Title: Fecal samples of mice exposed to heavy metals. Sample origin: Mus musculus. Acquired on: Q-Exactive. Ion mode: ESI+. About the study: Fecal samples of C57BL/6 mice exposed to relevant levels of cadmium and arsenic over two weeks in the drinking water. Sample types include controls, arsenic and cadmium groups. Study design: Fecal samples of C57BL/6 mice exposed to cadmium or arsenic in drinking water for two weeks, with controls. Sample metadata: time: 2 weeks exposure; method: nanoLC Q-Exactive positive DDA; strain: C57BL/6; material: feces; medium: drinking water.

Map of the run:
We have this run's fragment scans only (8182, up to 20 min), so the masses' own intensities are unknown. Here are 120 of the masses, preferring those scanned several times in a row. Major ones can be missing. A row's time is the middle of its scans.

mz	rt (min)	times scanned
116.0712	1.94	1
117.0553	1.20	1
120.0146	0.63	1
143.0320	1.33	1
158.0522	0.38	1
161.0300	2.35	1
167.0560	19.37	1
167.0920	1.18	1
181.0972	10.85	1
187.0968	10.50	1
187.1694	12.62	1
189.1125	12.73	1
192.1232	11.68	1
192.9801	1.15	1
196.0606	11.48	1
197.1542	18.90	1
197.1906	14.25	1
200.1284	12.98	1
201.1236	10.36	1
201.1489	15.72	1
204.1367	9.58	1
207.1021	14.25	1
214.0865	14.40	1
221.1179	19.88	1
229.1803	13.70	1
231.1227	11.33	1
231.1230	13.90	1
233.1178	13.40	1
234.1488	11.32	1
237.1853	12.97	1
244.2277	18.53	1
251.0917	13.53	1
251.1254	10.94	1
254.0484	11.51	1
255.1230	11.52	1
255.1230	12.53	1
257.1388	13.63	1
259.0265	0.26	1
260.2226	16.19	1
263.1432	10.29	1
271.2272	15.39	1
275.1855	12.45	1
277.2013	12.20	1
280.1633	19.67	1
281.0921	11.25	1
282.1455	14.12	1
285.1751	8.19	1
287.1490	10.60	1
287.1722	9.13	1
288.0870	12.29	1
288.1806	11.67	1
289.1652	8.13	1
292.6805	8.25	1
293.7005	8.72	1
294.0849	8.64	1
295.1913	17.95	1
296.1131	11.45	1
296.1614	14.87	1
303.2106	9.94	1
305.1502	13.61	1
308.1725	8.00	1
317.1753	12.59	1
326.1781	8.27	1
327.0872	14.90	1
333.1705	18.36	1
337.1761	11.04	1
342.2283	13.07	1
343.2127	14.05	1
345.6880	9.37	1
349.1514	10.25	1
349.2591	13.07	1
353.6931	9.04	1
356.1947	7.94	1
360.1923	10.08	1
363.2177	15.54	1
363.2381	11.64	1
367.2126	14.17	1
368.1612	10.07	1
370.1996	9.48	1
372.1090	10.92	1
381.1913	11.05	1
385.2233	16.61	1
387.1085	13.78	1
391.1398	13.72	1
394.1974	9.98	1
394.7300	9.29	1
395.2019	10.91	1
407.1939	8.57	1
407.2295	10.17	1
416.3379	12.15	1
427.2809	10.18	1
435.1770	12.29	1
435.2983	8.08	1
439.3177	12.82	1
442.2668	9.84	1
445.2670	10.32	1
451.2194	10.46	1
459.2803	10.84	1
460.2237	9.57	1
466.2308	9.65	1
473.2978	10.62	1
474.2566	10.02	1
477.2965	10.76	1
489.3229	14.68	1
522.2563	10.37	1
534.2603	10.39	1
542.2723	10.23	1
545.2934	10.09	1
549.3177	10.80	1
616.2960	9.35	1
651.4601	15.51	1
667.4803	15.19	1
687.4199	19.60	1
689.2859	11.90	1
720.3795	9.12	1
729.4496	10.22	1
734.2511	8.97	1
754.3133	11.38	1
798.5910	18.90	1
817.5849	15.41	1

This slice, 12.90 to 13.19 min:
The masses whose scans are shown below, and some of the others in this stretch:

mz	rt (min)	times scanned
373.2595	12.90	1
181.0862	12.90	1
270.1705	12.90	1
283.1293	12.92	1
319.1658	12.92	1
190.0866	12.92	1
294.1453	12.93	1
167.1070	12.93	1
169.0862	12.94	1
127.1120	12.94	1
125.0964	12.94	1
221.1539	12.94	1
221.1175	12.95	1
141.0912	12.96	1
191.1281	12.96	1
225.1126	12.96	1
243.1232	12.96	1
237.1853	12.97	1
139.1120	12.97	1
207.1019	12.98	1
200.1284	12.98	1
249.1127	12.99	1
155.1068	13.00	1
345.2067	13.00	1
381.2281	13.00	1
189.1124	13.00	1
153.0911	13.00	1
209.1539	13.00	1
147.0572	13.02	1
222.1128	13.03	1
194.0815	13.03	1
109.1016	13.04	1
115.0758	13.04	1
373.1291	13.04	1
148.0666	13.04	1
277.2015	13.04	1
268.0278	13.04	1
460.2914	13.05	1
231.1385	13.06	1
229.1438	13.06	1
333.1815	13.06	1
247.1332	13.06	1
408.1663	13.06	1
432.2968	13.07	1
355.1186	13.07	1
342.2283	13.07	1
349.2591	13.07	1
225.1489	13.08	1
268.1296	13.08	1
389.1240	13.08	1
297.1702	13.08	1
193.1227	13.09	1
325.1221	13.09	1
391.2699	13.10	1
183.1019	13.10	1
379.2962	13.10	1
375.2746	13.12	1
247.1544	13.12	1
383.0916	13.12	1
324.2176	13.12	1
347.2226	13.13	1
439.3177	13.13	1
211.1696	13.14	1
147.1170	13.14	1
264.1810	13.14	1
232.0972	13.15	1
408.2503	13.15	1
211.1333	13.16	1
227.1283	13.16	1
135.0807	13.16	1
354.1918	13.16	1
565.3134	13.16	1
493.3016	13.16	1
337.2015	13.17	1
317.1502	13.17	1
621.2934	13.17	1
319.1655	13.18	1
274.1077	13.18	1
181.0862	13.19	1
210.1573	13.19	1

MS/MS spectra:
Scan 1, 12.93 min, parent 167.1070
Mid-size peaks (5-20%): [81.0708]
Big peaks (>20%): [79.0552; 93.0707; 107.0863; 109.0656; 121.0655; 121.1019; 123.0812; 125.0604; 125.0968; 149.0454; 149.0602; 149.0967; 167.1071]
Ion formula C10H15O2+; adduct and structure open. Estimated probability 1.00.
Peak assignments:
  m/z 79.0552 C6H7+ (loss of C4H8O2)
  m/z 81.0708 C6H9+ (loss of C4H6O2)
  m/z 93.0707 C7H9+ (loss of C3H6O2)
  m/z 107.0863 C8H11+ (loss of C2H4O2)
  m/z 109.0656 C7H9O+ (loss of C3H6O)
  m/z 121.0655 C8H9O+ (loss of C2H6O)
  m/z 121.1019 C9H13+ (loss of CH2O2)
  m/z 123.0812 C8H11O+ (loss of C2H4O)
  m/z 125.0604 C7H9O2+ (loss of C3H6)
  m/z 125.0968 C8H13O+ (loss of C2H2O)
  m/z 149.0967 C10H13O+ (loss of H2O)
  m/z 167.1071 precursor

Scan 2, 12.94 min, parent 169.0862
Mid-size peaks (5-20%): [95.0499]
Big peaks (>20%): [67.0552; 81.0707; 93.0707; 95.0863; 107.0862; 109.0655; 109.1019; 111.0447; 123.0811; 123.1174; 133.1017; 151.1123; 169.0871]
Ion formula C9H13O3+; adduct and structure open. Estimated probability 0.99.
Peak assignments:
  m/z 67.0552 C5H7+
  m/z 81.0707 C6H9+ (loss of C3H4O3)
  m/z 93.0707 C7H9+ (loss of C2H4O3)
  m/z 95.0499 C6H7O+ (loss of C3H6O2)
  m/z 95.0863 C7H11+ (loss of C2H2O3)
  m/z 107.0862 C8H11+ (loss of CH2O3)
  m/z 109.0655 C7H9O+ (loss of C2H4O2)
  m/z 111.0447 C6H7O2+ (loss of C3H6O)
  m/z 123.0811 C8H11O+ (loss of CH2O2)
  m/z 169.0871 precursor

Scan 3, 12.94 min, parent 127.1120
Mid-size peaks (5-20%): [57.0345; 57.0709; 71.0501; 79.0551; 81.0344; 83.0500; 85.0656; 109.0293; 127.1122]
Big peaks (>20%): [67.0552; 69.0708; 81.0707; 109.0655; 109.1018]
Likely formula C8H14O ([M+H]+, ion C8H15O+). Estimated probability 0.95.
Peak assignments:
  m/z 57.0345 C3H5O+ (loss of C5H10)
  m/z 57.0709 C4H9+ (loss of C4H6O)
  m/z 67.0552 C5H7+ (loss of C3H8O)
  m/z 69.0708 C5H9+ (loss of C3H6O)
  m/z 71.0501 C4H7O+ (loss of C4H8)
  m/z 79.0551 C6H7+
  m/z 81.0707 C6H9+ (loss of C2H6O)
  m/z 83.0500 C5H7O+ (loss of C3H8)
  m/z 85.0656 C5H9O+ (loss of C3H6)
  m/z 109.1018 C8H13+ (loss of H2O)
  m/z 127.1122 precursor

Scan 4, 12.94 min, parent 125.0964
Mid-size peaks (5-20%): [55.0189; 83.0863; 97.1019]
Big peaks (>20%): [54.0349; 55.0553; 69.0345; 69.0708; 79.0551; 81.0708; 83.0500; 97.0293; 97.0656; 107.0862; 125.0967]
Ion formula C8H13O+; adduct and structure open. Estimated probability 1.00.
Peak assignments:
  m/z 55.0189 C3H3O+ (loss of C5H10)
  m/z 55.0553 C4H7+ (loss of C4H6O)
  m/z 69.0345 C4H5O+ (loss of C4H8)
  m/z 69.0708 C5H9+ (loss of C3H4O)
  m/z 79.0551 C6H7+ (loss of C2H6O)
  m/z 81.0708 C6H9+ (loss of C2H4O)
  m/z 83.0500 C5H7O+ (loss of C3H6)
  m/z 83.0863 C6H11+ (loss of C2H2O)
  m/z 97.0656 C6H9O+ (loss of C2H4)
  m/z 97.1019 C7H13+ (loss of CO)
  m/z 107.0862 C8H11+ (loss of H2O)
  m/z 125.0967 precursor

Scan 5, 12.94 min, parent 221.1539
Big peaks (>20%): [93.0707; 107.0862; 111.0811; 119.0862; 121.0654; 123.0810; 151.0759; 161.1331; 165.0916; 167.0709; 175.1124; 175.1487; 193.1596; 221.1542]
Ion formula C14H21O2+; adduct and structure open. Estimated probability 1.00.
Peak assignments:
  m/z 93.0707 C7H9+
  m/z 107.0862 C8H11+
  m/z 111.0811 C7H11O+
  m/z 119.0862 C9H11+
  m/z 121.0654 C8H9O+
  m/z 123.0810 C8H11O+ (loss of C6H10O)
  m/z 151.0759 C9H11O2+ (loss of C5H10)
  m/z 161.1331 C12H17+ (loss of C2H4O2)
  m/z 165.0916 C10H13O2+ (loss of C4H8)
  m/z 175.1124 C12H15O+ (loss of C2H6O)
  m/z 175.1487 C13H19+ (loss of CH2O2)
  m/z 193.1596 C13H21O+ (loss of CO)
  m/z 221.1542 precursor

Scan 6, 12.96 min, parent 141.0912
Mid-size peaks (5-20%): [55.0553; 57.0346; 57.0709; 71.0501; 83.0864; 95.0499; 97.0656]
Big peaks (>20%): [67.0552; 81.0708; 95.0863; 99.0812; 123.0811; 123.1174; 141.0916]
Ion formula C8H13O2+; adduct and structure open. Estimated probability 1.00.
Peak assignments:
  m/z 55.0553 C4H7+ (loss of C4H6O2)
  m/z 57.0346 C3H5O+ (loss of C5H8O)
  m/z 57.0709 C4H9+ (loss of C4H4O2)
  m/z 67.0552 C5H7+ (loss of C3H6O2)
  m/z 71.0501 C4H7O+ (loss of C4H6O)
  m/z 81.0708 C6H9+ (loss of C2H4O2)
  m/z 83.0864 C6H11+ (loss of C2H2O2)
  m/z 95.0499 C6H7O+ (loss of C2H6O)
  m/z 95.0863 C7H11+ (loss of CH2O2)
  m/z 97.0656 C6H9O+ (loss of C2H4O)
  m/z 99.0812 C6H11O+ (loss of C2H2O)
  m/z 123.0811 C8H11O+ (loss of H2O)
  m/z 141.0916 precursor

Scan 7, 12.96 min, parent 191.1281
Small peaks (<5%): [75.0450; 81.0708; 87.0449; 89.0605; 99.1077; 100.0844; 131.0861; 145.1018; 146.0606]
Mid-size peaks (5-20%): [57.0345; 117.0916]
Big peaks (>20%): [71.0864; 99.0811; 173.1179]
Likely formula C9H18O4 ([M+H]+, ion C9H19O4+). Estimated probability 0.99.
Candidates for C9H18O4 [M+H]+, with the chance of each:
  [(2R)-2,3-dihydroxypropyl] hexanoate, CCCCCC(=O)OCC(O)CO 0.49
  not listed 0.51
Peak assignments:
  m/z 57.0345 C3H5O+
  m/z 71.0864 C5H11+
  m/z 99.0811 C6H11O+ (loss of C3H8O3)
  m/z 117.0916 C6H13O2+ (loss of C3H6O2)
  m/z 173.1179 C9H17O3+ (loss of H2O)

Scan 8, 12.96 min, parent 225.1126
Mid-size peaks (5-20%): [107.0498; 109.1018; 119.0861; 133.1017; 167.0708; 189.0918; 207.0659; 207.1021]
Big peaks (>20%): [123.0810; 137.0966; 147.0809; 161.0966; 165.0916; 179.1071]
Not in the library, but it fragments like Hydroxyphenyllactic acid (O=C(O)C(O)Cc1ccc(O)cc1) offset by +42.0470 = +C3H6. Formula C12H16O4, [M+H]+. Treat the relationship as a lead only.
Peak assignments:
  m/z 107.0498 C7H7O+
  m/z 109.1018 C8H13+
  m/z 123.0810 C8H11O+
  m/z 133.1017 C10H13+ (loss of C2H4O4)
  m/z 137.0966 C9H13O+ (loss of C3H4O3)
  m/z 147.0809 C10H11O+ (loss of C2H6O3)
  m/z 161.0966 C11H13O+ (loss of CH2O2 + H2O)
  m/z 165.0916 C10H13O2+ (loss of C2H4O2)
  m/z 179.1071 C11H15O2+ (loss of CH2O2)
  m/z 189.0918 C12H13O2+ (loss of 2 H2O)
  m/z 207.1021 C12H15O3+ (loss of H2O)

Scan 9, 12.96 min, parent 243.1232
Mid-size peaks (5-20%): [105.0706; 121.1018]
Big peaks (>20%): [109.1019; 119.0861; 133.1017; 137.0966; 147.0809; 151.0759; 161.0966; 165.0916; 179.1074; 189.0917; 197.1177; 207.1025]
Likely formula C12H18O5 ([M+H]+, ion C12H19O5+). Estimated probability 0.88.
Peak assignments:
  m/z 105.0706 C8H9+
  m/z 109.1019 C8H13+
  m/z 119.0861 C9H11+
  m/z 121.1018 C9H13+
  m/z 133.1017 C10H13+
  m/z 137.0966 C9H13O+
  m/z 147.0809 C10H11O+
  m/z 151.0759 C9H11O2+ (loss of C3H8O3)
  m/z 161.0966 C11H13O+
  m/z 165.0916 C10H13O2+ (loss of C2H6O3)
  m/z 179.1074 C11H15O2+ (loss of CH2O2 + H2O)
  m/z 189.0917 C12H13O2+ (loss of 3 H2O)
  m/z 197.1177 C11H17O3+ (loss of CH2O2)
  m/z 207.1025 C12H15O3+ (loss of 2 H2O)

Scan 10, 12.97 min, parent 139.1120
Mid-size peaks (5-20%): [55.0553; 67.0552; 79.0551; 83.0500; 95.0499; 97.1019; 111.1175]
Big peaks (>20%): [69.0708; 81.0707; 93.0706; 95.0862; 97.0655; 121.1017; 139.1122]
Ion formula C9H15O+; adduct and structure open. Estimated probability 1.00.
Peak assignments:
  m/z 55.0553 C4H7+ (loss of C5H8O)
  m/z 67.0552 C5H7+ (loss of C4H8O)
  m/z 69.0708 C5H9+ (loss of C4H6O)
  m/z 79.0551 C6H7+ (loss of C3H8O)
  m/z 81.0707 C6H9+ (loss of C3H6O)
  m/z 83.0500 C5H7O+ (loss of C4H8)
  m/z 93.0706 C7H9+ (loss of C2H6O)
  m/z 95.0499 C6H7O+ (loss of C3H8)
  m/z 95.0862 C7H11+ (loss of C2H4O)
  m/z 97.0655 C6H9O+ (loss of C3H6)
  m/z 97.1019 C7H13+ (loss of C2H2O)
  m/z 111.1175 C8H15+ (loss of CO)
  m/z 121.1017 C9H13+ (loss of H2O)
  m/z 139.1122 precursor

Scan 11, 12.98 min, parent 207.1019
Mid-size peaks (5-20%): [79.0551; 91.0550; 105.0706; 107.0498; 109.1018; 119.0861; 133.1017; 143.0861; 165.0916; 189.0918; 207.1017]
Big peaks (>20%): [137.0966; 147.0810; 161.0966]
Ion formula C12H15O3+; adduct and structure open. Estimated probability 1.00.
Peak assignments:
  m/z 79.0551 C6H7+
  m/z 91.0550 C7H7+
  m/z 105.0706 C8H9+
  m/z 107.0498 C7H7O+
  m/z 109.1018 C8H13+ (loss of C4H2O3)
  m/z 119.0861 C9H11+ (loss of C3H4O3)
  m/z 133.1017 C10H13+ (loss of C2H2O3)
  m/z 137.0966 C9H13O+ (loss of C3H2O2)
  m/z 143.0861 C11H11+ (loss of CH2O2 + H2O)
  m/z 147.0810 C10H11O+ (loss of C2H4O2)
  m/z 161.0966 C11H13O+ (loss of CH2O2)
  m/z 165.0916 C10H13O2+ (loss of C2H2O)
  m/z 189.0918 C12H13O2+ (loss of H2O)
  m/z 207.1017 precursor

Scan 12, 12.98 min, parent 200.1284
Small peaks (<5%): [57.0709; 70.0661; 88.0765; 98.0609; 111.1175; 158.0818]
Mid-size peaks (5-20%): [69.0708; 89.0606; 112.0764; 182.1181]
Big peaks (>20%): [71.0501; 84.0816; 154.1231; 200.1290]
Ion formula C10H18NO3+; adduct and structure open. Estimated probability 1.00.
Candidates for C10H17NO3 [M+H]+, with the chance of each:
  CC(C)CC1=NC(C)(C(C)O)OC1=O 0.16
  not listed 0.84
Peak assignments:
  m/z 57.0709 C4H9+
  m/z 69.0708 C5H9+
  m/z 71.0501 C4H7O+
  m/z 84.0816 C5H10N+
  m/z 89.0606 C4H9O2+
  m/z 112.0764 C6H10NO+ (loss of C4H8O2)
  m/z 154.1231 C9H16NO+ (loss of CH2O2)
  m/z 158.0818 C7H12NO3+ (loss of C3H6)
  m/z 182.1181 C10H16NO2+ (loss of H2O)
  m/z 200.1290 precursor

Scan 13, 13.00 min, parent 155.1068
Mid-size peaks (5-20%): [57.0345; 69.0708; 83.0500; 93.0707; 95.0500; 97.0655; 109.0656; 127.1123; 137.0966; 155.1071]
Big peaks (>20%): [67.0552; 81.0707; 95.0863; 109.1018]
Likely formula C9H14O2 ([M+H]+, ion C9H15O2+). Estimated probability 0.82.
Candidates for C9H14O2 [M+H]+, with the chance of each:
  5-pent-1-enyloxolan-2-one, CCCC=CC1CCC(=O)O1 0.21
  not listed 0.79
Peak assignments:
  m/z 57.0345 C3H5O+ (loss of C6H10O)
  m/z 67.0552 C5H7+ (loss of C4H8O2)
  m/z 69.0708 C5H9+ (loss of C4H6O2)
  m/z 81.0707 C6H9+ (loss of C3H6O2)
  m/z 83.0500 C5H7O+ (loss of C4H8O)
  m/z 93.0707 C7H9+ (loss of C2H6O2)
  m/z 95.0500 C6H7O+ (loss of C3H8O)
  m/z 95.0863 C7H11+ (loss of C2H4O2)
  m/z 97.0655 C6H9O+ (loss of C3H6O)
  m/z 109.0656 C7H9O+ (loss of C2H6O)
  m/z 109.1018 C8H13+ (loss of CH2O2)
  m/z 127.1123 C8H15O+ (loss of CO)
  m/z 137.0966 C9H13O+ (loss of H2O)
  m/z 155.1071 precursor

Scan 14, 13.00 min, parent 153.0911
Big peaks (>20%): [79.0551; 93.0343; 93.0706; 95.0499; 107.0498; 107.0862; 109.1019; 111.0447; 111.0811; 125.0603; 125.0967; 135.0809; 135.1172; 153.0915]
Ion formula C9H13O2+; adduct and structure open. Estimated probability 1.00.
Peak assignments:
  m/z 79.0551 C6H7+ (loss of C3H6O2)
  m/z 93.0343 C6H5O+ (loss of C3H8O)
  m/z 93.0706 C7H9+ (loss of C2H4O2)
  m/z 95.0499 C6H7O+ (loss of C3H6O)
  m/z 107.0498 C7H7O+ (loss of C2H6O)
  m/z 107.0862 C8H11+ (loss of CH2O2)
  m/z 109.1019 C8H13+ (loss of CO2)
  m/z 111.0447 C6H7O2+ (loss of C3H6)
  m/z 111.0811 C7H11O+ (loss of C2H2O)
  m/z 125.0603 C7H9O2+ (loss of C2H4)
  m/z 125.0967 C8H13O+ (loss of CO)
  m/z 135.0809 C9H11O+ (loss of H2O)
  m/z 153.0915 precursor

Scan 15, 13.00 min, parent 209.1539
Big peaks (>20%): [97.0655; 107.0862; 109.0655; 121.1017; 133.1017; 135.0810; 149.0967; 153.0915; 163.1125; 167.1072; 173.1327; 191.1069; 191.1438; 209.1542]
Ion formula C13H21O2+; adduct and structure open. Estimated probability 1.00.
Peak assignments:
  m/z 97.0655 C6H9O+
  m/z 107.0862 C8H11+
  m/z 109.0655 C7H9O+
  m/z 121.1017 C9H13+ (loss of C4H8O2)
  m/z 133.1017 C10H13+ (loss of C3H8O2)
  m/z 135.0810 C9H11O+ (loss of C4H10O)
  m/z 149.0967 C10H13O+ (loss of C3H8O)
  m/z 153.0915 C9H13O2+ (loss of C4H8)
  m/z 163.1125 C11H15O+ (loss of C2H6O)
  m/z 167.1072 C10H15O2+ (loss of C3H6)
  m/z 173.1327 C13H17+ (loss of 2 H2O)
  m/z 191.1438 C13H19O+ (loss of H2O)
  m/z 209.1542 precursor

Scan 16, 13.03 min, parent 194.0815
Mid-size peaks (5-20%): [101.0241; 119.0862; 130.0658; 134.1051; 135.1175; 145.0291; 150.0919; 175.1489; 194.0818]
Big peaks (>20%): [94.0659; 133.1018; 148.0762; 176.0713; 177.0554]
Likely formula C10H11NO3 ([M+H]+, ion C10H12NO3+). Estimated probability 0.85.
Candidates for C10H11NO3 [M+H]+, with the chance of each:
  4-Anilino-4-oxobutanoic acid, O=C(O)CCC(=O)Nc1ccccc1 0.40
  4-(4-aminophenyl)-4-oxobutanoic acid, Nc1ccc(C(=O)CCC(=O)O)cc1 0.04
  not listed 0.56
Peak assignments:
  m/z 94.0659 C6H8N+
  m/z 101.0241 C4H5O3+ (loss of C6H7N)
  m/z 119.0862 C9H11+ (loss of CHNO3)
  m/z 130.0658 C9H8N+ (loss of CH2O2 + H2O)
  m/z 145.0291 C9H5O2+
  m/z 148.0762 C9H10NO+ (loss of CH2O2)
  m/z 150.0919 C9H12NO+ (loss of CO2)
  m/z 176.0713 C10H10NO2+ (loss of H2O)
  m/z 177.0554 C10H9O3+ (loss of NH3)
  m/z 194.0818 precursor

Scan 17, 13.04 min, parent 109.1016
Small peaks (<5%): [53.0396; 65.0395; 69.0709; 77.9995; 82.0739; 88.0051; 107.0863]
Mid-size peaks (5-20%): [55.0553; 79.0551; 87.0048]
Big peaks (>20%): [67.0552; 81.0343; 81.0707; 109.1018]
Ion formula C8H13+; adduct and structure open. Estimated probability 1.00.
Peak assignments:
  m/z 55.0553 C4H7+ (loss of C4H6)
  m/z 67.0552 C5H7+ (loss of C3H6)
  m/z 69.0709 C5H9+ (loss of C3H4)
  m/z 79.0551 C6H7+ (loss of C2H6)
  m/z 81.0707 C6H9+ (loss of C2H4)
  m/z 109.1018 precursor

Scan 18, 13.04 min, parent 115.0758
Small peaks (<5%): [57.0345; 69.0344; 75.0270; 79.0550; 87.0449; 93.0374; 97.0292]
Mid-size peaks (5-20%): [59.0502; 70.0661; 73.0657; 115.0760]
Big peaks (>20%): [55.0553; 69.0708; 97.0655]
Likely formula C6H10O2 ([M+H]+, ion C6H11O2+). Estimated probability 0.99. Likely class: Lactones.
Peak assignments:
  m/z 55.0553 C4H7+ (loss of C2H4O2)
  m/z 57.0345 C3H5O+ (loss of C3H6O)
  m/z 59.0502 C3H7O+ (loss of C3H4O)
  m/z 69.0344 C4H5O+ (loss of C2H6O)
  m/z 69.0708 C5H9+ (loss of CH2O2)
  m/z 73.0657 C4H9O+ (loss of C2H2O)
  m/z 97.0655 C6H9O+ (loss of H2O)
  m/z 115.0760 precursor

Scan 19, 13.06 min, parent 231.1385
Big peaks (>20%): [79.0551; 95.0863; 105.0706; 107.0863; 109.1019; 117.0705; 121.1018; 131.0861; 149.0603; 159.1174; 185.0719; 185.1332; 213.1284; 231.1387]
Ion formula C15H19O2+; adduct and structure open. Estimated probability 1.00.
Peak assignments:
  m/z 79.0551 C6H7+
  m/z 95.0863 C7H11+
  m/z 105.0706 C8H9+
  m/z 107.0863 C8H11+
  m/z 109.1019 C8H13+
  m/z 117.0705 C9H9+
  m/z 121.1018 C9H13+
  m/z 131.0861 C10H11+
  m/z 149.0603 C9H9O2+ (loss of C6H10)
  m/z 159.1174 C12H15+ (loss of C3H4O2)
  m/z 185.1332 C14H17+ (loss of CH2O2)
  m/z 213.1284 C15H17O+ (loss of H2O)
  m/z 231.1387 precursor

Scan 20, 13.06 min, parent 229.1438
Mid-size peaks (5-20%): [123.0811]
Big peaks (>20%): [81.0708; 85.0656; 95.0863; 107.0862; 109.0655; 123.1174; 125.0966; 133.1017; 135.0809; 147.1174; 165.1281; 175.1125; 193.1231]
Likely formula C12H20O4 ([M+H]+, ion C12H21O4+). Estimated probability 0.95.
Peak assignments:
  m/z 81.0708 C6H9+
  m/z 85.0656 C5H9O+
  m/z 95.0863 C7H11+
  m/z 107.0862 C8H11+
  m/z 109.0655 C7H9O+
  m/z 123.0811 C8H11O+
  m/z 123.1174 C9H15+
  m/z 125.0966 C8H13O+
  m/z 133.1017 C10H13+
  m/z 135.0809 C9H11O+
  m/z 147.1174 C11H15+
  m/z 165.1281 C11H17O+ (loss of CH2O2 + H2O)
  m/z 175.1125 C12H15O+ (loss of 3 H2O)
  m/z 193.1231 C12H17O2+ (loss of 2 H2O)

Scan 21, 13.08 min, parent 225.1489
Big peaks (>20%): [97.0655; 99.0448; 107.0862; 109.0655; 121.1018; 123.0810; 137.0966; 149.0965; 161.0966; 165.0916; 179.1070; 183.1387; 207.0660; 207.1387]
Ion formula C13H21O3+; adduct and structure open. Estimated probability 0.98.
Peak assignments:
  m/z 97.0655 C6H9O+
  m/z 99.0448 C5H7O2+
  m/z 107.0862 C8H11+
  m/z 109.0655 C7H9O+
  m/z 121.1018 C9H13+
  m/z 123.0810 C8H11O+
  m/z 137.0966 C9H13O+ (loss of C4H8O2)
  m/z 149.0965 C10H13O+ (loss of C3H8O2)
  m/z 161.0966 C11H13O+
  m/z 165.0916 C10H13O2+ (loss of C3H8O)
  m/z 179.1070 C11H15O2+ (loss of C2H6O)
  m/z 183.1387 C11H19O2+ (loss of C2H2O)
  m/z 207.1387 C13H19O2+ (loss of H2O)

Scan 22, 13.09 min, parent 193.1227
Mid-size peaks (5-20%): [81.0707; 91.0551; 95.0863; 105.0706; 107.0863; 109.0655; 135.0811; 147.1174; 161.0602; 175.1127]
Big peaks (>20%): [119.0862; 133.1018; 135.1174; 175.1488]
Ion formula C12H17O2+; adduct and structure open. Estimated probability 1.00.
Peak assignments:
  m/z 81.0707 C6H9+
  m/z 91.0551 C7H7+
  m/z 95.0863 C7H11+ (loss of C5H6O2)
  m/z 105.0706 C8H9+ (loss of C4H8O2)
  m/z 107.0863 C8H11+ (loss of C4H6O2)
  m/z 109.0655 C7H9O+ (loss of C5H8O)
  m/z 119.0862 C9H11+ (loss of C3H6O2)
  m/z 133.1018 C10H13+ (loss of C2H4O2)
  m/z 135.0811 C9H11O+ (loss of C3H6O)
  m/z 135.1174 C10H15+ (loss of C2H2O2)
  m/z 147.1174 C11H15+ (loss of CH2O2)
  m/z 175.1127 C12H15O+ (loss of H2O)

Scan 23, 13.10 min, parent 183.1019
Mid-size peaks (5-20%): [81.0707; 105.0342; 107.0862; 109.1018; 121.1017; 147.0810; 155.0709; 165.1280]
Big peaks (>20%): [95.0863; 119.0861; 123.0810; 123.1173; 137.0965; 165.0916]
Likely formula C10H14O3 ([M+H]+, ion C10H15O3+). Estimated probability 0.83.
Peak assignments:
  m/z 81.0707 C6H9+
  m/z 95.0863 C7H11+ (loss of C3H4O3)
  m/z 105.0342 C7H5O+
  m/z 107.0862 C8H11+ (loss of C2H4O3)
  m/z 109.1018 C8H13+ (loss of C2H2O3)
  m/z 119.0861 C9H11+ (loss of CH2O2 + H2O)
  m/z 121.1017 C9H13+ (loss of CH2O3)
  m/z 123.0810 C8H11O+ (loss of C2H4O2)
  m/z 137.0965 C9H13O+ (loss of CH2O2)
  m/z 147.0810 C10H11O+ (loss of 2 H2O)
  m/z 155.0709 C8H11O3+ (loss of C2H4)
  m/z 165.0916 C10H13O2+ (loss of H2O)

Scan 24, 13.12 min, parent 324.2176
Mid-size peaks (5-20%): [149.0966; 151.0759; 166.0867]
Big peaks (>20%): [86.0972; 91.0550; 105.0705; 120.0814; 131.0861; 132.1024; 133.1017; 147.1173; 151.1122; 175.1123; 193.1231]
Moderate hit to JA-L-Ile, CCC=CCC1C(=O)CCC1CC(=O)NC(C(=O)O)C(C)CC; C18H29NO4 as [M+H]+. The formula is firmer than the structure.
Peak assignments:
  m/z 86.0972 C5H12N+
  m/z 91.0550 C7H7+
  m/z 105.0705 C8H9+
  m/z 131.0861 C10H11+
  m/z 132.1024 C6H14NO2+
  m/z 133.1017 C10H13+
  m/z 147.1173 C11H15+
  m/z 149.0966 C10H13O+
  m/z 151.1122 C10H15O+
  m/z 175.1123 C12H15O+
  m/z 193.1231 C12H17O2+

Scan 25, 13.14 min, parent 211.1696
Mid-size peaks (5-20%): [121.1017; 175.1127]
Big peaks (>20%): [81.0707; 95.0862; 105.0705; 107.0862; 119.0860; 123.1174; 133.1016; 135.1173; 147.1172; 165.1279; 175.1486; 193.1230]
Likely formula C13H22O2 ([M+H]+, ion C13H23O2+). Estimated probability 0.93.
Peak assignments:
  m/z 81.0707 C6H9+
  m/z 95.0862 C7H11+
  m/z 105.0705 C8H9+
  m/z 107.0862 C8H11+
  m/z 121.1017 C9H13+ (loss of C4H10O2)
  m/z 123.1174 C9H15+ (loss of C4H8O2)
  m/z 133.1016 C10H13+
  m/z 135.1173 C10H15+ (loss of C3H8O2)
  m/z 147.1172 C11H15+
  m/z 165.1279 C11H17O+ (loss of C2H6O)
  m/z 175.1486 C13H19+ (loss of 2 H2O)

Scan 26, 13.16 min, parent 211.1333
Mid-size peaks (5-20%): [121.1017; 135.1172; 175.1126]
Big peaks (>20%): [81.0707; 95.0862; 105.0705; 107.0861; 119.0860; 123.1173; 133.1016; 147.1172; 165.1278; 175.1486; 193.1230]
Ion formula C12H19O3+; adduct and structure open. Estimated probability 1.00.
Peak assignments:
  m/z 81.0707 C6H9+
  m/z 95.0862 C7H11+
  m/z 105.0705 C8H9+
  m/z 107.0861 C8H11+
  m/z 119.0860 C9H11+ (loss of C3H8O3)
  m/z 121.1017 C9H13+ (loss of C3H6O3)
  m/z 123.1173 C9H15+ (loss of C3H4O3)
  m/z 133.1016 C10H13+ (loss of C2H6O3)
  m/z 135.1172 C10H15+ (loss of C2H4O3)
  m/z 147.1172 C11H15+ (loss of CH2O2 + H2O)
  m/z 165.1278 C11H17O+ (loss of CH2O2)
  m/z 175.1126 C12H15O+ (loss of 2 H2O)
  m/z 193.1230 C12H17O2+ (loss of H2O)

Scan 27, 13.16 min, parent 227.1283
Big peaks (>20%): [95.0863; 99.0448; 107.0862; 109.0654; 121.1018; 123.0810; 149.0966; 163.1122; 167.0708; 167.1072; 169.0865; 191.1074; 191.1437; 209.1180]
Likely formula C12H18O4 ([M+H]+, ion C12H19O4+). Estimated probability 0.82.
Peak assignments:
  m/z 95.0863 C7H11+
  m/z 99.0448 C5H7O2+
  m/z 107.0862 C8H11+
  m/z 109.0654 C7H9O+
  m/z 121.1018 C9H13+
  m/z 123.0810 C8H11O+
  m/z 149.0966 C10H13O+ (loss of C2H6O3)
  m/z 163.1122 C11H15O+ (loss of CH2O2 + H2O)
  m/z 167.0708 C9H11O3+ (loss of C3H8O)
  m/z 167.1072 C10H15O2+ (loss of C2H4O2)
  m/z 169.0865 C9H13O3+ (loss of C3H6O)
  m/z 191.1074 C12H15O2+ (loss of 2 H2O)
  m/z 209.1180 C12H17O3+ (loss of H2O)

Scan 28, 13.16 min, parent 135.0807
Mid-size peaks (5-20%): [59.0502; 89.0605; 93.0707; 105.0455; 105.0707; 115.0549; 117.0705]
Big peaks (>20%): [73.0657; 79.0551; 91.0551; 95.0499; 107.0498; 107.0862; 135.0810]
Ion formula C9H11O+; adduct and structure open. Estimated probability 1.00.
Peak assignments:
  m/z 59.0502 C3H7O+ (loss of C6H4)
  m/z 79.0551 C6H7+ (loss of C3H4O)
  m/z 91.0551 C7H7+ (loss of C2H4O)
  m/z 93.0707 C7H9+ (loss of C2H2O)
  m/z 95.0499 C6H7O+ (loss of C3H4)
  m/z 105.0707 C8H9+ (loss of CH2O)
  m/z 107.0498 C7H7O+ (loss of C2H4)
  m/z 107.0862 C8H11+ (loss of CO)
  m/z 117.0705 C9H9+ (loss of H2O)
  m/z 135.0810 precursor

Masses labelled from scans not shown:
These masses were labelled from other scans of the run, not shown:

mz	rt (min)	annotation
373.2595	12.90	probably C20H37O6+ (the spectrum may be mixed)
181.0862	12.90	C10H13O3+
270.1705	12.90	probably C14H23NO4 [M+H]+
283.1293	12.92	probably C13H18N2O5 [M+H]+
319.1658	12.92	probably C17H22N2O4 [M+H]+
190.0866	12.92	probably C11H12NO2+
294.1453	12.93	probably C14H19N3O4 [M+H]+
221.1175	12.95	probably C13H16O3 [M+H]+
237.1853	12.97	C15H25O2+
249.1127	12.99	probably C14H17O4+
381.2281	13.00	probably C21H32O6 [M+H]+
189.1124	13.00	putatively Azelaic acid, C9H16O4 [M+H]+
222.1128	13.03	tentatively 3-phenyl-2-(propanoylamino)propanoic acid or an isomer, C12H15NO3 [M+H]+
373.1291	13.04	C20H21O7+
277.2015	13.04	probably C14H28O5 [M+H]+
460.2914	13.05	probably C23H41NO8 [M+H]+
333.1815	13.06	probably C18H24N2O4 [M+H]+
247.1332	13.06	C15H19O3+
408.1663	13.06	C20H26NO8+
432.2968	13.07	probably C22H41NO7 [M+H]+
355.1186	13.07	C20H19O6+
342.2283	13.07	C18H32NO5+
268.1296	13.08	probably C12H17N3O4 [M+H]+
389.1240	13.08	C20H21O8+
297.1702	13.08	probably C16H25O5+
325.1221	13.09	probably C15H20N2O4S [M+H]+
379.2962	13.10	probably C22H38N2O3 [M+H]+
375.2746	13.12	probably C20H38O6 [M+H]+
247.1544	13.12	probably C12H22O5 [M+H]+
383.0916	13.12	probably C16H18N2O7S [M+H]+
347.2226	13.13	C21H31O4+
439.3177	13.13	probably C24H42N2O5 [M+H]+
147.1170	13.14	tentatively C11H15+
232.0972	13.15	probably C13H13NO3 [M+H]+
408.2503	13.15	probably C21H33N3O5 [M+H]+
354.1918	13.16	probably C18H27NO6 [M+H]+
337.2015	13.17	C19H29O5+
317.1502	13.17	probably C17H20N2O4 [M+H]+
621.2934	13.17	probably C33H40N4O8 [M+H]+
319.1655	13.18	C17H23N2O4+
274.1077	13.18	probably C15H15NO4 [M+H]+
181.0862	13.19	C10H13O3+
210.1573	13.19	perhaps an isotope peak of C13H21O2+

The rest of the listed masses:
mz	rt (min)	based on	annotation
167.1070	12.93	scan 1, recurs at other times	C10H15O2+ (perhaps background, or a peak's tail)
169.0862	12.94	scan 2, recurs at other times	C9H13O3+ (perhaps background, or a peak's tail)
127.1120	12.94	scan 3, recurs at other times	probably C8H14O [M+H]+ (perhaps background, or a peak's tail)
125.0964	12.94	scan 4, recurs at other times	C8H13O+ (perhaps background, or a peak's tail)
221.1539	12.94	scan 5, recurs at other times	C14H21O2+ (perhaps background, or a peak's tail)
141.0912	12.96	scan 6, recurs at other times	C8H13O2+ (perhaps background, or a peak's tail)
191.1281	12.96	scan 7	probably C9H18O4 [M+H]+
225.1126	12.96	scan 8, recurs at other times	probably C12H16O4 [M+H]+ (perhaps background, or a peak's tail)
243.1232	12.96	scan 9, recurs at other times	probably C12H18O5 [M+H]+ (perhaps background, or a peak's tail)
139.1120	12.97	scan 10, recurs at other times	C9H15O+ (perhaps background, or a peak's tail)
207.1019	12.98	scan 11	C12H15O3+
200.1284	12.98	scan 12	C10H18NO3+
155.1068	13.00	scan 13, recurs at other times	probably C9H14O2 [M+H]+ (perhaps background, or a peak's tail)
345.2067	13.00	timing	probably [M+H-2H2O]+ of the molecule that gives 381.2281 (C21H32O6)
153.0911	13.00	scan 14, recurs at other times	C9H13O2+ (perhaps background, or a peak's tail)
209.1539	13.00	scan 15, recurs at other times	C13H21O2+ (perhaps background, or a peak's tail)
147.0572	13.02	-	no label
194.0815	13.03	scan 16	probably C10H11NO3 [M+H]+
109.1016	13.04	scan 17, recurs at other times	C8H13+ (perhaps background, or a peak's tail)
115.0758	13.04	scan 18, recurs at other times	probably C6H10O2 [M+H]+ (perhaps background, or a peak's tail)
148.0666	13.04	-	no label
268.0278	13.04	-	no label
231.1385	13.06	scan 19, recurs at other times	C15H19O2+ (perhaps background, or a peak's tail)
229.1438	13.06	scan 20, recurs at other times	probably C12H20O4 [M+H]+ (perhaps background, or a peak's tail)
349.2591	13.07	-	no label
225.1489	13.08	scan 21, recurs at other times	C13H21O3+ (perhaps background, or a peak's tail)
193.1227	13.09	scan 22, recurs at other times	C12H17O2+ (perhaps background, or a peak's tail)
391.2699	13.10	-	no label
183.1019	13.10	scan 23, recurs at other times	probably C10H14O3 [M+H]+ (perhaps background, or a peak's tail)
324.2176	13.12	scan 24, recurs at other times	tentatively JA-L-Ile or an isomer, C18H29NO4 [M+H]+ (perhaps background, or a peak's tail)
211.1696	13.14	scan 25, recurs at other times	probably C13H22O2 [M+H]+ (perhaps background, or a peak's tail)
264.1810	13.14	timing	probably [M+NH4]+ of the molecule that gives 247.1544 (C12H22O5)
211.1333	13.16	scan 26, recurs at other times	C12H19O3+ (perhaps background, or a peak's tail)
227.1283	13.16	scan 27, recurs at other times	probably C12H18O4 [M+H]+ (perhaps background, or a peak's tail)
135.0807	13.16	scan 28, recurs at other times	C9H11O+ (perhaps background, or a peak's tail)
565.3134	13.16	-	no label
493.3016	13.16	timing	probably [2M+H]+ of the molecule that gives 247.1544 (C12H22O5)

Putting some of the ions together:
- At 13.00 min, 2 masses probably come from one molecule, C21H32O6: 381.2281 [M+H]+ and 345.2067 [M+H-2H2O]+.
- At 13.12 min, 3 masses probably come from one molecule, C12H22O5: 247.1544 [M+H]+, 264.1810 [M+NH4]+ and 493.3016 [2M+H]+.